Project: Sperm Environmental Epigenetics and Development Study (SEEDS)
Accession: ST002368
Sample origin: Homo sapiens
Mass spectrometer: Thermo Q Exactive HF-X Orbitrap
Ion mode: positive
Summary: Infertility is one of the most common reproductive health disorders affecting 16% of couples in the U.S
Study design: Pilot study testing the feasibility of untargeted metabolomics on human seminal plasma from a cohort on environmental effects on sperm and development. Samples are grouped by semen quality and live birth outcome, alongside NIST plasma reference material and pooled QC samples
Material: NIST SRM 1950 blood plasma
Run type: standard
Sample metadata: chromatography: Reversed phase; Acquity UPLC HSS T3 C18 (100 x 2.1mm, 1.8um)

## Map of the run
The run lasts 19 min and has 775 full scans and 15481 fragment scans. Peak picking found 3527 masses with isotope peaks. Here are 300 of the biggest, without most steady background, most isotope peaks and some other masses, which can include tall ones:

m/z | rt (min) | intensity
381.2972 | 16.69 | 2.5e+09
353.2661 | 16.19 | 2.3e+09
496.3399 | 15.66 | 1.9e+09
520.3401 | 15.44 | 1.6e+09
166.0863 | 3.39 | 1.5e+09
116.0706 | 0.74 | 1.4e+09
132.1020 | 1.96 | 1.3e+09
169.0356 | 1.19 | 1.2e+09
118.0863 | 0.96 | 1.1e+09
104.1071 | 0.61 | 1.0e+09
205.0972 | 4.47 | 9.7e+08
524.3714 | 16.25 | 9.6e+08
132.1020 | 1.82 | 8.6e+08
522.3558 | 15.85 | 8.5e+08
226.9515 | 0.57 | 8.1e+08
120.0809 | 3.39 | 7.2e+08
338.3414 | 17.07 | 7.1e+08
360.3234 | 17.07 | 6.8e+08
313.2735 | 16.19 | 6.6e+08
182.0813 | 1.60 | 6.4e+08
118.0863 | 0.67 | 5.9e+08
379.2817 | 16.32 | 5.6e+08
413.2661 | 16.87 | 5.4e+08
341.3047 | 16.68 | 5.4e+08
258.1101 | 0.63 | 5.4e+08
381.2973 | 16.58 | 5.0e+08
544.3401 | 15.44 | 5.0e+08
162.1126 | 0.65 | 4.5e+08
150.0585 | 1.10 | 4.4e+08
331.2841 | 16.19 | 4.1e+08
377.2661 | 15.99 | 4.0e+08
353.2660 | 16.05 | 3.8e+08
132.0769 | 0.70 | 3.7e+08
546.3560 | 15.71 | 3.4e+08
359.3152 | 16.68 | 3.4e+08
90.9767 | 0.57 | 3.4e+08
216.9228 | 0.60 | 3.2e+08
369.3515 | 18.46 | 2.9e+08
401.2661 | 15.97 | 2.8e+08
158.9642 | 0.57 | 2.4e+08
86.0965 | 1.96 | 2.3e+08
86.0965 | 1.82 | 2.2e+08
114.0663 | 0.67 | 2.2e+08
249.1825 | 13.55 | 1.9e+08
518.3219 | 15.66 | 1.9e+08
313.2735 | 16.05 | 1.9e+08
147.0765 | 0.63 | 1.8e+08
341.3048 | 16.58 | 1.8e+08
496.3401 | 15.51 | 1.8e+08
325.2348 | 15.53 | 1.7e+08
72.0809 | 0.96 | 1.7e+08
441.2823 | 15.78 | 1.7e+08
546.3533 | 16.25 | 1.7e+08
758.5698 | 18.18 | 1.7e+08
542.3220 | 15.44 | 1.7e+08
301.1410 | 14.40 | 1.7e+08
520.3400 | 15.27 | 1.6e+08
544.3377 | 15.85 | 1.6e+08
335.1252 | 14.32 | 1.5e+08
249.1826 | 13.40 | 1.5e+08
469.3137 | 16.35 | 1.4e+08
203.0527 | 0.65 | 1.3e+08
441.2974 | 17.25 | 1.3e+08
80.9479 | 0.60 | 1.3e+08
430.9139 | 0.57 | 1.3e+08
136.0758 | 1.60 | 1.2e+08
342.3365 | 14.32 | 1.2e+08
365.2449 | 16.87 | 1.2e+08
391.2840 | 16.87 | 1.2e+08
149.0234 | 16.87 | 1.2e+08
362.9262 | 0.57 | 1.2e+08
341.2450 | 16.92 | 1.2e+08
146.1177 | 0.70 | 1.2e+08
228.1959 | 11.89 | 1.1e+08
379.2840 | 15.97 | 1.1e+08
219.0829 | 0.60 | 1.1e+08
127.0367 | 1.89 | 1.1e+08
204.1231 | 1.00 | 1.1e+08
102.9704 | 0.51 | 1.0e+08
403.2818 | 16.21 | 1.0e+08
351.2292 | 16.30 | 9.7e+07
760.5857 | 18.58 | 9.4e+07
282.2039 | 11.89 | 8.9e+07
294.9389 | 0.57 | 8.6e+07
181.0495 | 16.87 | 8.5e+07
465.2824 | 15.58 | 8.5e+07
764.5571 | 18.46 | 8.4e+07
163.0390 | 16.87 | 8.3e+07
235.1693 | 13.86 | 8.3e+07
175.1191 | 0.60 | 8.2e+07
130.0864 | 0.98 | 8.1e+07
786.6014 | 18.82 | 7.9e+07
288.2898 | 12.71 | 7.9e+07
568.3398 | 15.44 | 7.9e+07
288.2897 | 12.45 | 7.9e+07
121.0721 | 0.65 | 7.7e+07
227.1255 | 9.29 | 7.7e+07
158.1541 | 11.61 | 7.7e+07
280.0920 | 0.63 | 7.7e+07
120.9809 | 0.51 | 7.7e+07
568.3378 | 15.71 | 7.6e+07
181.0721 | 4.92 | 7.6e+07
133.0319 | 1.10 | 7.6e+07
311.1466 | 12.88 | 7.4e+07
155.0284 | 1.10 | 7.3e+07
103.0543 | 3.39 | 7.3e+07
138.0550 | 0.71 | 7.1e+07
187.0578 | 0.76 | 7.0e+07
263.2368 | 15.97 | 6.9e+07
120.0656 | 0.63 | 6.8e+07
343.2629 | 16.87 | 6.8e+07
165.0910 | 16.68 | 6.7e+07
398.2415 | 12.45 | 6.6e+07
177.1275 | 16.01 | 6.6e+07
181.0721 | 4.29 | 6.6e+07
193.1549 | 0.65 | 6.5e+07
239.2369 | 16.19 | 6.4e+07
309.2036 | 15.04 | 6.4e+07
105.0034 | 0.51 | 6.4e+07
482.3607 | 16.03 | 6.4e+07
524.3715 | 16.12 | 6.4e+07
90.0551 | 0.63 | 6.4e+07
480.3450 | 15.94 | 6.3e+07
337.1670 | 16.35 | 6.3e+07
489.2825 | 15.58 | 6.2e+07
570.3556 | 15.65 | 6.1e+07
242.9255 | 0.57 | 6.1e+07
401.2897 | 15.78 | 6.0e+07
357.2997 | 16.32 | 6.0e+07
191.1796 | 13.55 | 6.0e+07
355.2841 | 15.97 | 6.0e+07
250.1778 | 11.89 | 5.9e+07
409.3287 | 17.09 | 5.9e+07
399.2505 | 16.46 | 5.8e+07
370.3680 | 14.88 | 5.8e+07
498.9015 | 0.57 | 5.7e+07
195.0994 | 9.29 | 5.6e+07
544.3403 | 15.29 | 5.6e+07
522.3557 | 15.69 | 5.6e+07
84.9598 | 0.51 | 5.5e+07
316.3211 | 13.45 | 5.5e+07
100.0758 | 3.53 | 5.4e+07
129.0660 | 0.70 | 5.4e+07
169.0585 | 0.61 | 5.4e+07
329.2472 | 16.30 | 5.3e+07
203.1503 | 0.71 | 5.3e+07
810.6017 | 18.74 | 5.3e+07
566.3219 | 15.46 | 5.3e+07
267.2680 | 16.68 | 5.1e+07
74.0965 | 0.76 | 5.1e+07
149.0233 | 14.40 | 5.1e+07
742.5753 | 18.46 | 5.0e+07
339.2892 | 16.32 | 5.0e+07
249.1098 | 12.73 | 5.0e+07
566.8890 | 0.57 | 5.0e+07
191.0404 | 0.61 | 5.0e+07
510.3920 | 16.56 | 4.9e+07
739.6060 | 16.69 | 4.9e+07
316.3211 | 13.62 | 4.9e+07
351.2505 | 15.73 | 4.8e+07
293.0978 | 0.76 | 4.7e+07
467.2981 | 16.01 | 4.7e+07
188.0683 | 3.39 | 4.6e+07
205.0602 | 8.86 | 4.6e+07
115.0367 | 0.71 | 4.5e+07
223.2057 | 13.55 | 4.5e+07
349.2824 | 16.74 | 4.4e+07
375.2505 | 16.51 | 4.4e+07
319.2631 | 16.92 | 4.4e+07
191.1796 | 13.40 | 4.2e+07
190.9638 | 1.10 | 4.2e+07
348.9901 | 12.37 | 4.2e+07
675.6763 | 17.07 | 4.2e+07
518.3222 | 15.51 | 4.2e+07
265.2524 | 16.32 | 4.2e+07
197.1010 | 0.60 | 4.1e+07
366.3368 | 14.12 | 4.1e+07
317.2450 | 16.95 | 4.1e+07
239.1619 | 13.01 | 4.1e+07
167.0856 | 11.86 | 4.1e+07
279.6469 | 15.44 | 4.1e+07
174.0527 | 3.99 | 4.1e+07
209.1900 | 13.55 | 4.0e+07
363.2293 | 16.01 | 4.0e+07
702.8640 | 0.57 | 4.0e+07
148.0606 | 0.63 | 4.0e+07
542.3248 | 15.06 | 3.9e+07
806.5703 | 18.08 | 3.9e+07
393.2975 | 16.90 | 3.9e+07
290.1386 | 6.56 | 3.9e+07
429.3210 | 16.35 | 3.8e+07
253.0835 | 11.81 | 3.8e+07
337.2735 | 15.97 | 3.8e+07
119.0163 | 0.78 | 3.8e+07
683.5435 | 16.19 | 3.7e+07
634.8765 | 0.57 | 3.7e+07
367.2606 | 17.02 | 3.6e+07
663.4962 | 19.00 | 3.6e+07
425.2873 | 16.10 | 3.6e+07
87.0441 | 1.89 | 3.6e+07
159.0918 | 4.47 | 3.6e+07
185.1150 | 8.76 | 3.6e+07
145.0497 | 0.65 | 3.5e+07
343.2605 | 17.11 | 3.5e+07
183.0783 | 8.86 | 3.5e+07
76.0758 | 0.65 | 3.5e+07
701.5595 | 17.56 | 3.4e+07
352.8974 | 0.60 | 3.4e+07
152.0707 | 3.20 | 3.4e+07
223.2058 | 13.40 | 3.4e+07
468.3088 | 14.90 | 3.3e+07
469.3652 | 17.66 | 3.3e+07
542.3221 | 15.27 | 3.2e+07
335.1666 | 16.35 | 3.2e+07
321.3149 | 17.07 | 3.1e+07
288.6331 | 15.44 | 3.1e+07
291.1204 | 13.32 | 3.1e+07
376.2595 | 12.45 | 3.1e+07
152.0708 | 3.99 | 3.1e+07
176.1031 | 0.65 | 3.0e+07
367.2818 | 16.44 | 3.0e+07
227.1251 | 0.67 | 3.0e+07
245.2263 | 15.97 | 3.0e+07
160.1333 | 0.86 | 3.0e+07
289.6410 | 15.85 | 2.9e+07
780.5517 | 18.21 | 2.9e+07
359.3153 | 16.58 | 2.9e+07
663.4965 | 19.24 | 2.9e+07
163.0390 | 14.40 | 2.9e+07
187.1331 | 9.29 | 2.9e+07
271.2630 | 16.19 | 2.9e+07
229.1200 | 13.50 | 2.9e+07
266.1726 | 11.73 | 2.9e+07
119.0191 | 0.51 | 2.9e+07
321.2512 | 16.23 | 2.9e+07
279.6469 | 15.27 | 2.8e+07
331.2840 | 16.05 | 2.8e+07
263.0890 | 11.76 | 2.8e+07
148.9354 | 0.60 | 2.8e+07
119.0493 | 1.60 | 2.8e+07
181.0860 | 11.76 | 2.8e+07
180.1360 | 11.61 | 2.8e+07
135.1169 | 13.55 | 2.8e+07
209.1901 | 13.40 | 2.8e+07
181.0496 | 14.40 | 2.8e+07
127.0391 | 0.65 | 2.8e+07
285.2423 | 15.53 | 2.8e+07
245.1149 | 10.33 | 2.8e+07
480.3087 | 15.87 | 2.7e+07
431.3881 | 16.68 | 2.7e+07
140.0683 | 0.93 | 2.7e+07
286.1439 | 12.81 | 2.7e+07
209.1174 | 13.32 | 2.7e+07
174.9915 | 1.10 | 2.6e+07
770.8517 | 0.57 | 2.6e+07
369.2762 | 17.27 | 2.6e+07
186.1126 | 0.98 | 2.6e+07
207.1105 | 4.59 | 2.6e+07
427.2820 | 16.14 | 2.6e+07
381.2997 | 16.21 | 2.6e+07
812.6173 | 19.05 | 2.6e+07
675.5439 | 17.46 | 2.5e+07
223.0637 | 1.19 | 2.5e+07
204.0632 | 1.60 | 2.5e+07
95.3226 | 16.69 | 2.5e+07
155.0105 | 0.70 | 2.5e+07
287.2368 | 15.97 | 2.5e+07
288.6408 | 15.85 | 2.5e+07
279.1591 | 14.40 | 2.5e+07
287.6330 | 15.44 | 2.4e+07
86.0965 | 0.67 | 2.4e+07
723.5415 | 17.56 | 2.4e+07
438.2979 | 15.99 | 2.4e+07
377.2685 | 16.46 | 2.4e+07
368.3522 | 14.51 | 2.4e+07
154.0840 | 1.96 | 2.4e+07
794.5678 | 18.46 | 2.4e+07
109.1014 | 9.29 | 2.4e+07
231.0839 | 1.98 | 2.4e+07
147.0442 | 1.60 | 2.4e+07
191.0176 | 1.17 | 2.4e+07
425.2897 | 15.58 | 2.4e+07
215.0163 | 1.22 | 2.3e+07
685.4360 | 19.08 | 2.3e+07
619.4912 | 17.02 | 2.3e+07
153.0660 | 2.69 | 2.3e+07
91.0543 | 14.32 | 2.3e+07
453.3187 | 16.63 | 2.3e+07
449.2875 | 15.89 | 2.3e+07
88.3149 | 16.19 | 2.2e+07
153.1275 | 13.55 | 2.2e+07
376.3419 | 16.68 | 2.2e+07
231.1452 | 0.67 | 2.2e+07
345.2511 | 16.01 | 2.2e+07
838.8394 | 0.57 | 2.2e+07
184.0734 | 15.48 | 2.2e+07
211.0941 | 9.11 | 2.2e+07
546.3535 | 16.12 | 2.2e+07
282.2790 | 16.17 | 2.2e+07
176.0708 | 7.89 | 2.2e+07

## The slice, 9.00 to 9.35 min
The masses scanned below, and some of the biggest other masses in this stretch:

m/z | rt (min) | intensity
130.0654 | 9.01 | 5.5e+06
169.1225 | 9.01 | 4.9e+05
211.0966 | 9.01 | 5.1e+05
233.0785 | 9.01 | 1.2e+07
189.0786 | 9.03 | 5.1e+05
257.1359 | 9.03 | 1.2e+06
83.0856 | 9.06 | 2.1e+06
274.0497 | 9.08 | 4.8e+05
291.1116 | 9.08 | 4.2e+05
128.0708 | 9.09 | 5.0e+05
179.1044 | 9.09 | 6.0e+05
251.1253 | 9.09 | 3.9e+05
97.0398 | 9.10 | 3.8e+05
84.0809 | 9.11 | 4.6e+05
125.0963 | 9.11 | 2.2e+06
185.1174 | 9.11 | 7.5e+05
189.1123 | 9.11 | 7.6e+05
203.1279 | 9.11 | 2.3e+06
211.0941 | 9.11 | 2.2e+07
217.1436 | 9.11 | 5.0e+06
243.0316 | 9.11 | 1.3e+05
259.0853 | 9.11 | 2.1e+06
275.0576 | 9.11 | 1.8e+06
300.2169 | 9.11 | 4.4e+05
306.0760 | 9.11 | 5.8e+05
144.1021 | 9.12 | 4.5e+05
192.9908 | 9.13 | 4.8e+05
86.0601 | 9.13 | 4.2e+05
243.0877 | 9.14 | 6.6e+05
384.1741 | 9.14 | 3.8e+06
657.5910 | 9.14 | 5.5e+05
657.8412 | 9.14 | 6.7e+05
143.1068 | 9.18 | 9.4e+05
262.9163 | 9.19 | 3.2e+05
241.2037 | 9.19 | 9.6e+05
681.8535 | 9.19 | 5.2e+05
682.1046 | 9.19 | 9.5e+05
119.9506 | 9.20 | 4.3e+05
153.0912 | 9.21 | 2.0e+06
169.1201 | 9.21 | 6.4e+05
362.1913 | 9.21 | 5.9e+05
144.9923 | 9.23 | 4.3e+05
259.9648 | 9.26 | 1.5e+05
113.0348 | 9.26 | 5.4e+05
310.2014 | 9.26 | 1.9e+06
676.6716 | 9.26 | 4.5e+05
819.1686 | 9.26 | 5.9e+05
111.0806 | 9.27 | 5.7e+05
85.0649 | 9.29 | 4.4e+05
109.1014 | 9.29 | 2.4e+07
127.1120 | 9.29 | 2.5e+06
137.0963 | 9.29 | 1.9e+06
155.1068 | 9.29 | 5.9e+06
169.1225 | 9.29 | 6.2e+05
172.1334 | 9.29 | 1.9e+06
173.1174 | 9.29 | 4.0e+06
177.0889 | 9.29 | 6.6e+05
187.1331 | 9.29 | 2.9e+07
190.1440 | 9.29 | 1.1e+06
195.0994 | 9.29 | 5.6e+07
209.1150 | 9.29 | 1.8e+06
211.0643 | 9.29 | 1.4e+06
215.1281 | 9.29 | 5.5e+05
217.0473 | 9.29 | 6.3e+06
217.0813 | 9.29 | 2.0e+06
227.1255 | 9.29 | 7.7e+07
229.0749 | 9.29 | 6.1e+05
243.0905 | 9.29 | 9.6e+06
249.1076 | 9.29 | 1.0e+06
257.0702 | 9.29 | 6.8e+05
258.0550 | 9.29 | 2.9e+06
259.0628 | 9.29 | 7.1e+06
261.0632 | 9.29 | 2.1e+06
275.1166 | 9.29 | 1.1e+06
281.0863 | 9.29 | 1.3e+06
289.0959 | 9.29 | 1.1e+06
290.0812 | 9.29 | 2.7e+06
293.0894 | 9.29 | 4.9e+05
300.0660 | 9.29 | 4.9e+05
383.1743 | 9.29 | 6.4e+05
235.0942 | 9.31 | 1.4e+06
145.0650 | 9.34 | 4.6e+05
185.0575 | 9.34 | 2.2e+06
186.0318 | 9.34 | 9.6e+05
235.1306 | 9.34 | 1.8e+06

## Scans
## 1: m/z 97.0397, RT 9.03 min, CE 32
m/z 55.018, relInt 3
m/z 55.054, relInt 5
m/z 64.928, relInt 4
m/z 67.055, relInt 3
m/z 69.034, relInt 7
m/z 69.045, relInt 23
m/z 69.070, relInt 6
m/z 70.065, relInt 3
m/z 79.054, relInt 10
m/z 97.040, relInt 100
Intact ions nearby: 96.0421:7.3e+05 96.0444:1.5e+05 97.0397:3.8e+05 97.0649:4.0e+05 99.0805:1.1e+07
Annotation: Ion C4H5N2O+, likely [M+H]+ of C4H4N2O; structure open. The spectrum may be mixed.

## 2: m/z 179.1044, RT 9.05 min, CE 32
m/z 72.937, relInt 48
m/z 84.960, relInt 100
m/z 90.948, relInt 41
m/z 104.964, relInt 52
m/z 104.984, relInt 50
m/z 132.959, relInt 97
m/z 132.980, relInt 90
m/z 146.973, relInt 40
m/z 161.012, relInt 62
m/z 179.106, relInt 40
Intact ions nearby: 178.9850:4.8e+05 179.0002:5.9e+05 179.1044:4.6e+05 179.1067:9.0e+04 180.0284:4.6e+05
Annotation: Best ion formula, uncertain: C9H16NaO2+. This ion alone may not settle the call. Some main peaks are unassigned, so the spectrum may be mixed. The spectrum may be mixed.

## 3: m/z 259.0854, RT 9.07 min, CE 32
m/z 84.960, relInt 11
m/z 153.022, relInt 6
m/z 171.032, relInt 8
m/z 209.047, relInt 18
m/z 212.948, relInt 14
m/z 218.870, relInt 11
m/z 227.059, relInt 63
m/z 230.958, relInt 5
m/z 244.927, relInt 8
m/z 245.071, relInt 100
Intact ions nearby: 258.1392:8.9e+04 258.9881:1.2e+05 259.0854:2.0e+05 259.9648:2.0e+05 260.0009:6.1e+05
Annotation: Likely metal adduct ion.

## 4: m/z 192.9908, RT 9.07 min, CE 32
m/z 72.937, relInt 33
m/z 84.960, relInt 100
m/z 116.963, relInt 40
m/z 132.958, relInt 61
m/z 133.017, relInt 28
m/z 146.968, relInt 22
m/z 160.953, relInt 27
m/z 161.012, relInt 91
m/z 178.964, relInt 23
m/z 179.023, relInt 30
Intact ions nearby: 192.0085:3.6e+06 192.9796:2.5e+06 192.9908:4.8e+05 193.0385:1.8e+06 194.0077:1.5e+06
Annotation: Likely inorganic or metal-containing ion. The spectrum may be mixed.

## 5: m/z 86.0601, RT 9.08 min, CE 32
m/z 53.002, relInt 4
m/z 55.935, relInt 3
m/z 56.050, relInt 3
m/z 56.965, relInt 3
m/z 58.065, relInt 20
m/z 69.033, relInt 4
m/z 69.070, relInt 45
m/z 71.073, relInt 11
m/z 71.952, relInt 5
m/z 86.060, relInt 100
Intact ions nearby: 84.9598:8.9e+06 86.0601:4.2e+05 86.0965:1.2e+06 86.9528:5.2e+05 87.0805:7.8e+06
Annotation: Ion C4H8NO+, likely [M+H]+ of C4H7NO; structure open. The spectrum may be mixed.

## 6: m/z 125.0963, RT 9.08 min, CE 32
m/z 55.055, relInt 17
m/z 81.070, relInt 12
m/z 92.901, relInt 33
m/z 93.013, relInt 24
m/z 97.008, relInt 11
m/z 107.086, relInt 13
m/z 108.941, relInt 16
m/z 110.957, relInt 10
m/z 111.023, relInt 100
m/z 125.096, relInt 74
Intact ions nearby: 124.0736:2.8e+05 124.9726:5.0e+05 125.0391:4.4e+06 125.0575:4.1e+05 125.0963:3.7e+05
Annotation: Composition C8H13O+; not identified further. A better scan would help confirm this. Some main peaks are unassigned, so the spectrum may be mixed. The spectrum may be mixed.

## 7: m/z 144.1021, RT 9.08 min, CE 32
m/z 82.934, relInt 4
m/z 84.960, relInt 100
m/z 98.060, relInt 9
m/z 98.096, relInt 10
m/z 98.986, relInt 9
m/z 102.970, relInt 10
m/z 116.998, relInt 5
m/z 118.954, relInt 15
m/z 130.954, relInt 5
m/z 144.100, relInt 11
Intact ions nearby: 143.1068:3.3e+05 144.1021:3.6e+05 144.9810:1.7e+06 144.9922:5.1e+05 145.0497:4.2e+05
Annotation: Composition C7H14NO2+; not identified further. Some main peaks are unassigned, so the spectrum may be mixed. The spectrum may be mixed.

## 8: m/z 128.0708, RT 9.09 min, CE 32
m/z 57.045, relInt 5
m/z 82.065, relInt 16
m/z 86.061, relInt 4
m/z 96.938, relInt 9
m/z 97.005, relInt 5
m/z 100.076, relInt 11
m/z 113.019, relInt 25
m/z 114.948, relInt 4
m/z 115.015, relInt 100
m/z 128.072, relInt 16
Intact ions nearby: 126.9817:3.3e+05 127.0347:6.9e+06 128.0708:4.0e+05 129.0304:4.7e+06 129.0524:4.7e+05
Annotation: Composition C6H10NO2+; not identified further. A better scan would help confirm this. Some main peaks are unassigned, so the spectrum may be mixed. The spectrum may be mixed.

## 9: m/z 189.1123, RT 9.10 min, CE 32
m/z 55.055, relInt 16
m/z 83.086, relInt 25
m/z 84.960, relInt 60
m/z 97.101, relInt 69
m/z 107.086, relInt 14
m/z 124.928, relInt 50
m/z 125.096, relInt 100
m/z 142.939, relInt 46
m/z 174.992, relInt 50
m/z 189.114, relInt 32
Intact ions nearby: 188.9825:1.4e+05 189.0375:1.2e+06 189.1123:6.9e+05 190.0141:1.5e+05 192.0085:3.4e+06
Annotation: Ion C9H17O4+, likely [M+H]+ of C9H16O4; structure open. Likely class: Fatty Acyls.
Peak assignments:
  m/z 55.055 C4H7+
  m/z 83.086 C6H11+
  m/z 97.101 C7H13+ loss of C2H4O4
  m/z 107.086 C8H11+
  m/z 125.096 C8H13O+ loss of CH2O2 + H2O
  m/z 189.114 precursor
Candidates for C9H16O4 [M+H]+, with the chance of each:
  Azelaic acid, O=C(O)CCCCCCCC(=O)O (0.44)
  not listed (0.56)

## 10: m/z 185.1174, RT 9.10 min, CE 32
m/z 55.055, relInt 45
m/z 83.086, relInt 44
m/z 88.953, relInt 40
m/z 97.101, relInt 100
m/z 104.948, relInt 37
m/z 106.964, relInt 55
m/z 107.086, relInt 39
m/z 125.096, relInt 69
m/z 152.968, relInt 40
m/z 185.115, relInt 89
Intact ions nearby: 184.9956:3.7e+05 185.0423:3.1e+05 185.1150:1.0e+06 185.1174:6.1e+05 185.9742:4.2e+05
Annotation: Mass differences fit C2H4O2 to 125.096. Small ions: 125.096 C8H13O+, 107.086 C8H11+, 97.101 C7H13+, 83.086 C6H11+, 55.055 C4H7+. No confident formula. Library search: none. The spectrum may be mixed.

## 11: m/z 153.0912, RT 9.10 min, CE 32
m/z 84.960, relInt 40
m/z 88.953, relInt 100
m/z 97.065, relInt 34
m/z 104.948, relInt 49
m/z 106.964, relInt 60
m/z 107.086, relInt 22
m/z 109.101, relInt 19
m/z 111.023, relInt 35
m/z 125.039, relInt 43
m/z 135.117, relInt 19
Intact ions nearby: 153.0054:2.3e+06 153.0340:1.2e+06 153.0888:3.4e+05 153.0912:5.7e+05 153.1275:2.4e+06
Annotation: Best ion formula, uncertain: C9H13O2+. May be an in-source fragment. Some main peaks are unassigned, so the spectrum may be mixed. The spectrum may be mixed.

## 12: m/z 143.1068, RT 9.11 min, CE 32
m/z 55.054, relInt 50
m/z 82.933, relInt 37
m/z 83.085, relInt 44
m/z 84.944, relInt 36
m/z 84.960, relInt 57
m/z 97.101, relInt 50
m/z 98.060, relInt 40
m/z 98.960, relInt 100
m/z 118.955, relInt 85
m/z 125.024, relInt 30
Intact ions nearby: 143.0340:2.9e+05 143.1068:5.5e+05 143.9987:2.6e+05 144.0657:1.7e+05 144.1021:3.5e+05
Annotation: Composition C8H15O2+; not identified further. A better scan would help confirm this. The spectrum may be mixed.

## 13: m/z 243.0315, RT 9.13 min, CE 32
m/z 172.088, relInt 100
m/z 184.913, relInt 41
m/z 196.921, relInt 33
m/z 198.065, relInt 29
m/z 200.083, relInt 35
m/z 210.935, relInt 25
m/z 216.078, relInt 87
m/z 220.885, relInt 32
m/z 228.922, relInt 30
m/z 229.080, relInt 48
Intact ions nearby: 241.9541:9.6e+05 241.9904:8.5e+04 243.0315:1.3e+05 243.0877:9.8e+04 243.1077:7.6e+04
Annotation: Likely inorganic or metal-containing ion. The spectrum may be mixed.

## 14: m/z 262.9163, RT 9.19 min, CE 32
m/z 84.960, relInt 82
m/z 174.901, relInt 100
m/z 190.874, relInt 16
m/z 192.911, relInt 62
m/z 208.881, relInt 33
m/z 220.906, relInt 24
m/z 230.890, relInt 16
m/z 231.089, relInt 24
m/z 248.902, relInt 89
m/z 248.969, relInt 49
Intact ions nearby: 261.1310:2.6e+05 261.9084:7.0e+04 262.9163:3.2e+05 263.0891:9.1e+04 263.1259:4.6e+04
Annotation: Likely inorganic or metal-containing ion.

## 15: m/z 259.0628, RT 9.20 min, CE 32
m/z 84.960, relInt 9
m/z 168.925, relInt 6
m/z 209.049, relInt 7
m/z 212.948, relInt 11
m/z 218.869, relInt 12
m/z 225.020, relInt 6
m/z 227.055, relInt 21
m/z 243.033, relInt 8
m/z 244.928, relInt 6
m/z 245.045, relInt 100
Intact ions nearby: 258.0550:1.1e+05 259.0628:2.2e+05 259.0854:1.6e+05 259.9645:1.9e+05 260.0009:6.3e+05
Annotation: Reads as iron adduct ion (FeC7H22NO3Cl+). The spectrum may be mixed.

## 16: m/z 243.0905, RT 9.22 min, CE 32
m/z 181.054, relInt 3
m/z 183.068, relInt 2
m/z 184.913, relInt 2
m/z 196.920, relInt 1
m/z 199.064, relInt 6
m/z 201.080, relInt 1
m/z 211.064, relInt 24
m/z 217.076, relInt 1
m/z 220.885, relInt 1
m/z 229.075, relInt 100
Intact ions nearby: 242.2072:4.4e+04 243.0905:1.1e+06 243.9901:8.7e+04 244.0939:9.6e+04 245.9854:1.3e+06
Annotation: Likely metal adduct ion.

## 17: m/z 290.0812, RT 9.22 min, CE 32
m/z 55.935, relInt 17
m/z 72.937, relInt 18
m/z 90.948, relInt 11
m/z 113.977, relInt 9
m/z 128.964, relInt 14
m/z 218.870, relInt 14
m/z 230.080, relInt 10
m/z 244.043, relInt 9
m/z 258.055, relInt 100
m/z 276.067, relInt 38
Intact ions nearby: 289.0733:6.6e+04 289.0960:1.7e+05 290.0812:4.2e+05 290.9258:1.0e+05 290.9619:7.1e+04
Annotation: Reads as iron adduct ion (FeC11H22O5+).

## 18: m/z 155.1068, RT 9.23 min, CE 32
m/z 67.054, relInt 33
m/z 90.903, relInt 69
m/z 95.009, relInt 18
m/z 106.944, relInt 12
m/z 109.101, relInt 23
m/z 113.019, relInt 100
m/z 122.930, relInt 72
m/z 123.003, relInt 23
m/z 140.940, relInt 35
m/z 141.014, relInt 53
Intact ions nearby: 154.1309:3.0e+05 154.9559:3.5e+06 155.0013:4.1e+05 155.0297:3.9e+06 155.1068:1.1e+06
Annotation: Composition C9H15O2+; not identified further. A better scan would help confirm this. Some main peaks are unassigned, so the spectrum may be mixed. The spectrum may be mixed.

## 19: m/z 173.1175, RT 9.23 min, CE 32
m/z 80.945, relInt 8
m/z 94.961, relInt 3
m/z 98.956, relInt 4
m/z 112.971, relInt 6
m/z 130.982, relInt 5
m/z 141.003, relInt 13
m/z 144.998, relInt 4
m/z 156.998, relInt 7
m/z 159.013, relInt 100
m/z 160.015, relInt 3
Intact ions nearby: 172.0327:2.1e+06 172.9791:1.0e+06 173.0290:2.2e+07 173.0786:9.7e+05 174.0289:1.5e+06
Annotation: Composition C9H17O3+; not identified further. May be an in-source fragment. Some main peaks are unassigned, so the spectrum may be mixed. The spectrum may be mixed.

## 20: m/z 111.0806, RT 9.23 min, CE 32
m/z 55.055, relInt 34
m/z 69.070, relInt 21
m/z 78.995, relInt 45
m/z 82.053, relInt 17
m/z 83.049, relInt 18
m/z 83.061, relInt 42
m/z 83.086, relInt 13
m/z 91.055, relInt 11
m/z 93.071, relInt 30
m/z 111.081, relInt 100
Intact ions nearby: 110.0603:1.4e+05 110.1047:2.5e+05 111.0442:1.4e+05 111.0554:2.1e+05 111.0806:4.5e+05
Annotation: Ion C7H11O+, likely [M+H]+ of C7H10O; structure open. The spectrum may be mixed.

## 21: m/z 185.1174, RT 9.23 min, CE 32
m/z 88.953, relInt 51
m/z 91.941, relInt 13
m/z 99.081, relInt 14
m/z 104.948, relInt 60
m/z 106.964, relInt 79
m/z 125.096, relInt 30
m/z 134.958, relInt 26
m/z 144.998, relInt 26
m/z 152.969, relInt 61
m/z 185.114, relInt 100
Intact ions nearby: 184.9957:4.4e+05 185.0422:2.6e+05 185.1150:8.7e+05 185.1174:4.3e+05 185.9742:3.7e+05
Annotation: Mass differences fit C2H4O2 to 125.096. Small ions: 99.081 C6H11O+. No confident formula. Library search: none. The spectrum may be mixed.

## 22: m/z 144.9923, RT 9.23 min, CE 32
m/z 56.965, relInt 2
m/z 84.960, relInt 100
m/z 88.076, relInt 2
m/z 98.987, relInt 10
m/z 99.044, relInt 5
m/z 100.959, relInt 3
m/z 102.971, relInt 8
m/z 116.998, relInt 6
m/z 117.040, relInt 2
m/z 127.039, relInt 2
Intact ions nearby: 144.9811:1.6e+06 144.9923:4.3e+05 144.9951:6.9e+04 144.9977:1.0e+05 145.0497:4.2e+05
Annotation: Likely inorganic or metal-containing ion. The spectrum may be mixed.

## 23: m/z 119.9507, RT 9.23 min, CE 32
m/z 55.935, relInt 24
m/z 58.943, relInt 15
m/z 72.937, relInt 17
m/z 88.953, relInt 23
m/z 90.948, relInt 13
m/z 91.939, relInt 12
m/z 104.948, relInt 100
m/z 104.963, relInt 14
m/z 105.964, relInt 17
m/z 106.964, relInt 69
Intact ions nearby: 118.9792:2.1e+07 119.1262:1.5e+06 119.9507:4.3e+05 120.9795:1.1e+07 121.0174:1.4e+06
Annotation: Likely inorganic or metal-containing ion. The spectrum may be mixed.

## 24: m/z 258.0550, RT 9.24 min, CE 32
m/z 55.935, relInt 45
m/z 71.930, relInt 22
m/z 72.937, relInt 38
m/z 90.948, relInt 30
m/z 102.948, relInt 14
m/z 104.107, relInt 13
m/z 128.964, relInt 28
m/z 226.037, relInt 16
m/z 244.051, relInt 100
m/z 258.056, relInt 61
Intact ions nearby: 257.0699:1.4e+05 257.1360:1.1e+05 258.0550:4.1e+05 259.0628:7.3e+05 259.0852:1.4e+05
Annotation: Likely inorganic or metal-containing ion.

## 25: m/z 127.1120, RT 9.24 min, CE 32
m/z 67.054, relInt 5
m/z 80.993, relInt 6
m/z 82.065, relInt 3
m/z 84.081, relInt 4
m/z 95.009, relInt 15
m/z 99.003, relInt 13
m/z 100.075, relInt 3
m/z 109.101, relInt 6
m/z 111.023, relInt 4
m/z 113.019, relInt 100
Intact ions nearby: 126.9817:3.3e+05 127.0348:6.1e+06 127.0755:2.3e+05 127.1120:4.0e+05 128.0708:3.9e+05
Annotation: Best ion formula, uncertain: C8H15O+. Some main peaks are unassigned, so the spectrum may be mixed. The spectrum may be mixed.

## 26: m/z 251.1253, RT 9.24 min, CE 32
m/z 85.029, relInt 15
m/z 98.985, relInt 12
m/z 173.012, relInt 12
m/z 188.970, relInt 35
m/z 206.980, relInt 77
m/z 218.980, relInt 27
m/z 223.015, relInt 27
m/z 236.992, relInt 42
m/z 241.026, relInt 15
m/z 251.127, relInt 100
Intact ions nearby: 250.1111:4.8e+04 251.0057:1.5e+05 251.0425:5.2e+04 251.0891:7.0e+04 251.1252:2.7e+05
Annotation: Small ions: 85.029 C4H5O2+. No confident formula. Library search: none. The spectrum may be mixed.

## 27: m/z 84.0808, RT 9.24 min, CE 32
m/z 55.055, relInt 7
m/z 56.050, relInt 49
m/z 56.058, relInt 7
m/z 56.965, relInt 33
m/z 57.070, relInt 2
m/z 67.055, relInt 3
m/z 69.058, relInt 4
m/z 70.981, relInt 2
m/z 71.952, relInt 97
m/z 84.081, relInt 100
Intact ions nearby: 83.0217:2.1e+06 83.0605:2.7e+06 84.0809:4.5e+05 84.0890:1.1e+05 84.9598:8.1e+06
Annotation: Composition C5H10N+; not identified further. The spectrum may be mixed.

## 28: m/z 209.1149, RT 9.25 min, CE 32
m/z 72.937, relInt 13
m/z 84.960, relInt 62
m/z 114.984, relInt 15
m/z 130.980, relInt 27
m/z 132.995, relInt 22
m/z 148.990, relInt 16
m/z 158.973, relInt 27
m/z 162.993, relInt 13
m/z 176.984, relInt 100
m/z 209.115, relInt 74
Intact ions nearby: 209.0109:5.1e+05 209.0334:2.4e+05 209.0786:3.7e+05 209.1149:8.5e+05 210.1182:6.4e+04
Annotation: Composition C10H18NaO3+; not identified further. This ion alone may not settle the call. Some main peaks are unassigned, so the spectrum may be mixed. The spectrum may be mixed.

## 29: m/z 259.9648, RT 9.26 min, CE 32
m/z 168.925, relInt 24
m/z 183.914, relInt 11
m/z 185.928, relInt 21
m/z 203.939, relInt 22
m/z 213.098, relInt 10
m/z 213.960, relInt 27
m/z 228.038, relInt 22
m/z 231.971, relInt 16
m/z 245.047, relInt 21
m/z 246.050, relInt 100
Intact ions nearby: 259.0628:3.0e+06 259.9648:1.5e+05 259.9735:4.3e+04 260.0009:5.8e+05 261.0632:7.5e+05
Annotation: No confident formula. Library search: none. The spectrum may be mixed.

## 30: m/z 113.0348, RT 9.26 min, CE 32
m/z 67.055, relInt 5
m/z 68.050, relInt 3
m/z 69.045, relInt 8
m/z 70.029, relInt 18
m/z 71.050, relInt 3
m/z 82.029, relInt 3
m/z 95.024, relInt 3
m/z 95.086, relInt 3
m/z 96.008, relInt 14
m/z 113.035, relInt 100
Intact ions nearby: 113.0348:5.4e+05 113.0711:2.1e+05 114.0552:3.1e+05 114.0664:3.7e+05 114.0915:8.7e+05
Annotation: Tentatively Uracil, O=c1cc[nH]c(=O)[nH]1 (C4H4N2O2, [M+H]+). The spectrum may be mixed.
Peak assignments:
  m/z 69.045 C3H5N2+ loss of CO2
  m/z 70.029 C3H4NO+ loss of HNCO
  m/z 95.024 C4H3N2O+ loss of H2O
  m/z 96.008 C4H2NO2+ loss of NH3
  m/z 113.035 precursor
Candidates for C4H4N2O2 [M+H]+, with the chance of each:
  Uracil, O=c1cc[nH]c(=O)[nH]1 (0.65)
  not listed (0.35)

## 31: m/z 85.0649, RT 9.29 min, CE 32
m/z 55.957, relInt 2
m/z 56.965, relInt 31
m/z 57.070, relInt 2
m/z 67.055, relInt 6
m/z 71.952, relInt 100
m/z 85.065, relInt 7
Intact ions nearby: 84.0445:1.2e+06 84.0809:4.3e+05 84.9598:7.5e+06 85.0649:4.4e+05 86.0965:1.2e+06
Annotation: Best ion formula, uncertain: C5H9O+. May be an in-source fragment. The spectrum may be mixed.

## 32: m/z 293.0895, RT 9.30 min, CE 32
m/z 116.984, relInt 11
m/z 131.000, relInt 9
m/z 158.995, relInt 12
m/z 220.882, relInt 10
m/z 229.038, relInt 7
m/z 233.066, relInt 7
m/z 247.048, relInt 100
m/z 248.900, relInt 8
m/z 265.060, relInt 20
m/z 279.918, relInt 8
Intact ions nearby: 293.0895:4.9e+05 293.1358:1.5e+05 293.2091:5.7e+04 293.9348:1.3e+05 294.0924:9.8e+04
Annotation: Mass differences fit C2H4 to 265.060, C2H6O to 247.048. Formula candidates: C10H18N2O6P+ 0.28; C11H18ClN2O5+ 0.23. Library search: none.

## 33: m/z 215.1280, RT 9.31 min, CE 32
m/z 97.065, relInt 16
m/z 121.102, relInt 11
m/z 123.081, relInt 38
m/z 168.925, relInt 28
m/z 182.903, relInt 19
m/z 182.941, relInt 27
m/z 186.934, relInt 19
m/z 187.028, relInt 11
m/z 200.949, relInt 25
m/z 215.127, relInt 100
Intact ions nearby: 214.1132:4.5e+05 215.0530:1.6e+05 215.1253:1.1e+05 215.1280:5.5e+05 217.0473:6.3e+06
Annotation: Best ion formula, uncertain: C11H19O4+. The call may need more than this one scan. The spectrum may be mixed.

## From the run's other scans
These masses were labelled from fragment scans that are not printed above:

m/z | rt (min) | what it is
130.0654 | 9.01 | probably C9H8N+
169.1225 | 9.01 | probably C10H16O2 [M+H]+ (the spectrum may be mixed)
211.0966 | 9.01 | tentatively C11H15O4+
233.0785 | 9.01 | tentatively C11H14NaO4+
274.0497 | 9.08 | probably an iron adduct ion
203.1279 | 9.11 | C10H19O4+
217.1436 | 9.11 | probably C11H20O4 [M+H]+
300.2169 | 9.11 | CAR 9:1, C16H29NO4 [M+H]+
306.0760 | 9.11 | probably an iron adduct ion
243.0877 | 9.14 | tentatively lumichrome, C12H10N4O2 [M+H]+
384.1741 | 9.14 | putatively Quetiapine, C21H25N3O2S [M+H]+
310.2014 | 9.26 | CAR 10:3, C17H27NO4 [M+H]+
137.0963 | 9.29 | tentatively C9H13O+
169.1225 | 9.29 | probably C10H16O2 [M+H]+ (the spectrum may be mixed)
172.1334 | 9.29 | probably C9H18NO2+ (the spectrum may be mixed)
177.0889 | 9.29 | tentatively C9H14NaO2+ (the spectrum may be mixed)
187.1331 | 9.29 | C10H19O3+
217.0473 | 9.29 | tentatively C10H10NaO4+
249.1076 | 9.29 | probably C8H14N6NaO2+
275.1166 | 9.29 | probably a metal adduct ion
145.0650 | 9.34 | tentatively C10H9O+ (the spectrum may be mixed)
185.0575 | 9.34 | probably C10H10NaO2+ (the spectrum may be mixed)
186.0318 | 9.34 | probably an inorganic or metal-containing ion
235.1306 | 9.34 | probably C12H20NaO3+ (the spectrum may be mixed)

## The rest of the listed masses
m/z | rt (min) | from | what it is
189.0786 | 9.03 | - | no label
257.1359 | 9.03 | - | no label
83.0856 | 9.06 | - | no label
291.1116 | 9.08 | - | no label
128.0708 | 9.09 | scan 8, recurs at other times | probably C6H10NO2+ (the spectrum may be mixed) (perhaps background, or a peak's tail)
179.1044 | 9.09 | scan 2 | tentatively C9H16NaO2+ (the spectrum may be mixed)
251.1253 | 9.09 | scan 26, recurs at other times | no label (perhaps background, or a peak's tail)
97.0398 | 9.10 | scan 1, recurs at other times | probably C4H4N2O [M+H]+ (the spectrum may be mixed) (perhaps background, or a peak's tail)
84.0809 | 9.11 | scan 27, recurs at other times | probably C5H10N+ (the spectrum may be mixed) (perhaps background, or a peak's tail)
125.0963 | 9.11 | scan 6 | probably C8H13O+ (the spectrum may be mixed)
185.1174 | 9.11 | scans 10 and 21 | no label
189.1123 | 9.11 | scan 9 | probably C9H16O4 [M+H]+
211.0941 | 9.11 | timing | probably [M+Na]+ of the molecule that gives 189.1123 (C9H16O4)
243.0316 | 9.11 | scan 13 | probably an inorganic or metal-containing ion
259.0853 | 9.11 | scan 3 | probably a metal adduct ion
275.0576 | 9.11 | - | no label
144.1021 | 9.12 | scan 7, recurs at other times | probably C7H14NO2+ (the spectrum may be mixed) (perhaps background, or a peak's tail)
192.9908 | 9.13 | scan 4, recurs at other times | probably an inorganic or metal-containing ion (perhaps background, or a peak's tail)
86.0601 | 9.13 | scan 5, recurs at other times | probably C4H7NO [M+H]+ (the spectrum may be mixed) (perhaps background, or a peak's tail)
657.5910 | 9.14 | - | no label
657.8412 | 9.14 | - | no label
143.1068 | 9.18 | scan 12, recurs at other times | probably C8H15O2+ (the spectrum may be mixed) (perhaps background, or a peak's tail)
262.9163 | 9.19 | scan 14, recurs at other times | probably an inorganic or metal-containing ion (perhaps background, or a peak's tail)
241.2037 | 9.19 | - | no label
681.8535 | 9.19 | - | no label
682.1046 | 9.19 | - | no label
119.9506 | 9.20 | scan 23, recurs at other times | probably an inorganic or metal-containing ion (perhaps background, or a peak's tail)
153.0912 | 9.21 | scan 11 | tentatively C9H13O2+ (the spectrum may be mixed)
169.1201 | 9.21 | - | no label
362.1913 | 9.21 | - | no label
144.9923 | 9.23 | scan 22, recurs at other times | probably an inorganic or metal-containing ion (perhaps background, or a peak's tail)
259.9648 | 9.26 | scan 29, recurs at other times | no label (perhaps background, or a peak's tail)
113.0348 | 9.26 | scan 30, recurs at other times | tentatively Uracil, C4H4N2O2 [M+H]+ (the spectrum may be mixed) (perhaps background, or a peak's tail)
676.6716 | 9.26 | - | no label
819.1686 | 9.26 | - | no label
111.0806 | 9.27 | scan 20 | probably C7H10O [M+H]+ (the spectrum may be mixed)
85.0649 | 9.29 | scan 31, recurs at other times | tentatively C5H9O+ (the spectrum may be mixed) (perhaps background, or a peak's tail)
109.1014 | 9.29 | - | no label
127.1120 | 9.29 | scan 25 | tentatively C8H15O+ (the spectrum may be mixed)
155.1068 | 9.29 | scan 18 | probably C9H15O2+ (the spectrum may be mixed)
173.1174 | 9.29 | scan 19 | probably C9H17O3+ (the spectrum may be mixed), which with 195.0994, 190.1440 and 217.0813 fits [M+H]+ of C9H16O3
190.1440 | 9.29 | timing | probably [M+NH4]+ of the molecule that gives 173.1174 (C9H16O3)
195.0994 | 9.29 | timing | probably [M+Na]+ of the molecule that gives 173.1174 (C9H16O3)
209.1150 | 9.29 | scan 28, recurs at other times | probably C10H18NaO3+ (the spectrum may be mixed) (perhaps background, or a peak's tail)
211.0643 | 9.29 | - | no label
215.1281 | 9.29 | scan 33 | tentatively C11H19O4+ (the spectrum may be mixed)
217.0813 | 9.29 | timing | probably [M+2Na-H]+ of the molecule that gives 173.1174 (C9H16O3)
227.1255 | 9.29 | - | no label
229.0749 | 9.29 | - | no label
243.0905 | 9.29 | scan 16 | probably a metal adduct ion
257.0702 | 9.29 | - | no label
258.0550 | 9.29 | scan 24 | probably an inorganic or metal-containing ion
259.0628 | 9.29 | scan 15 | probably an iron adduct ion
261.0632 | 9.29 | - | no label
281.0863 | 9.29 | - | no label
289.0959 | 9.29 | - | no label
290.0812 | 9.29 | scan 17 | probably an iron adduct ion
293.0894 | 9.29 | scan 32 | no label
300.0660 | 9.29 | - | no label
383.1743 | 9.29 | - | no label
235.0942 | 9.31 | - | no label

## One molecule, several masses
- At 9.11 min, 2 masses probably come from one molecule, C9H16O4: 189.1123 [M+H]+ and 211.0941 [M+Na]+.
- At 9.29 min, 4 masses probably come from one molecule, C9H16O3: 173.1174 [M+H]+, 195.0994 [M+Na]+, 190.1440 [M+NH4]+ and 217.0813 [M+2Na-H]+.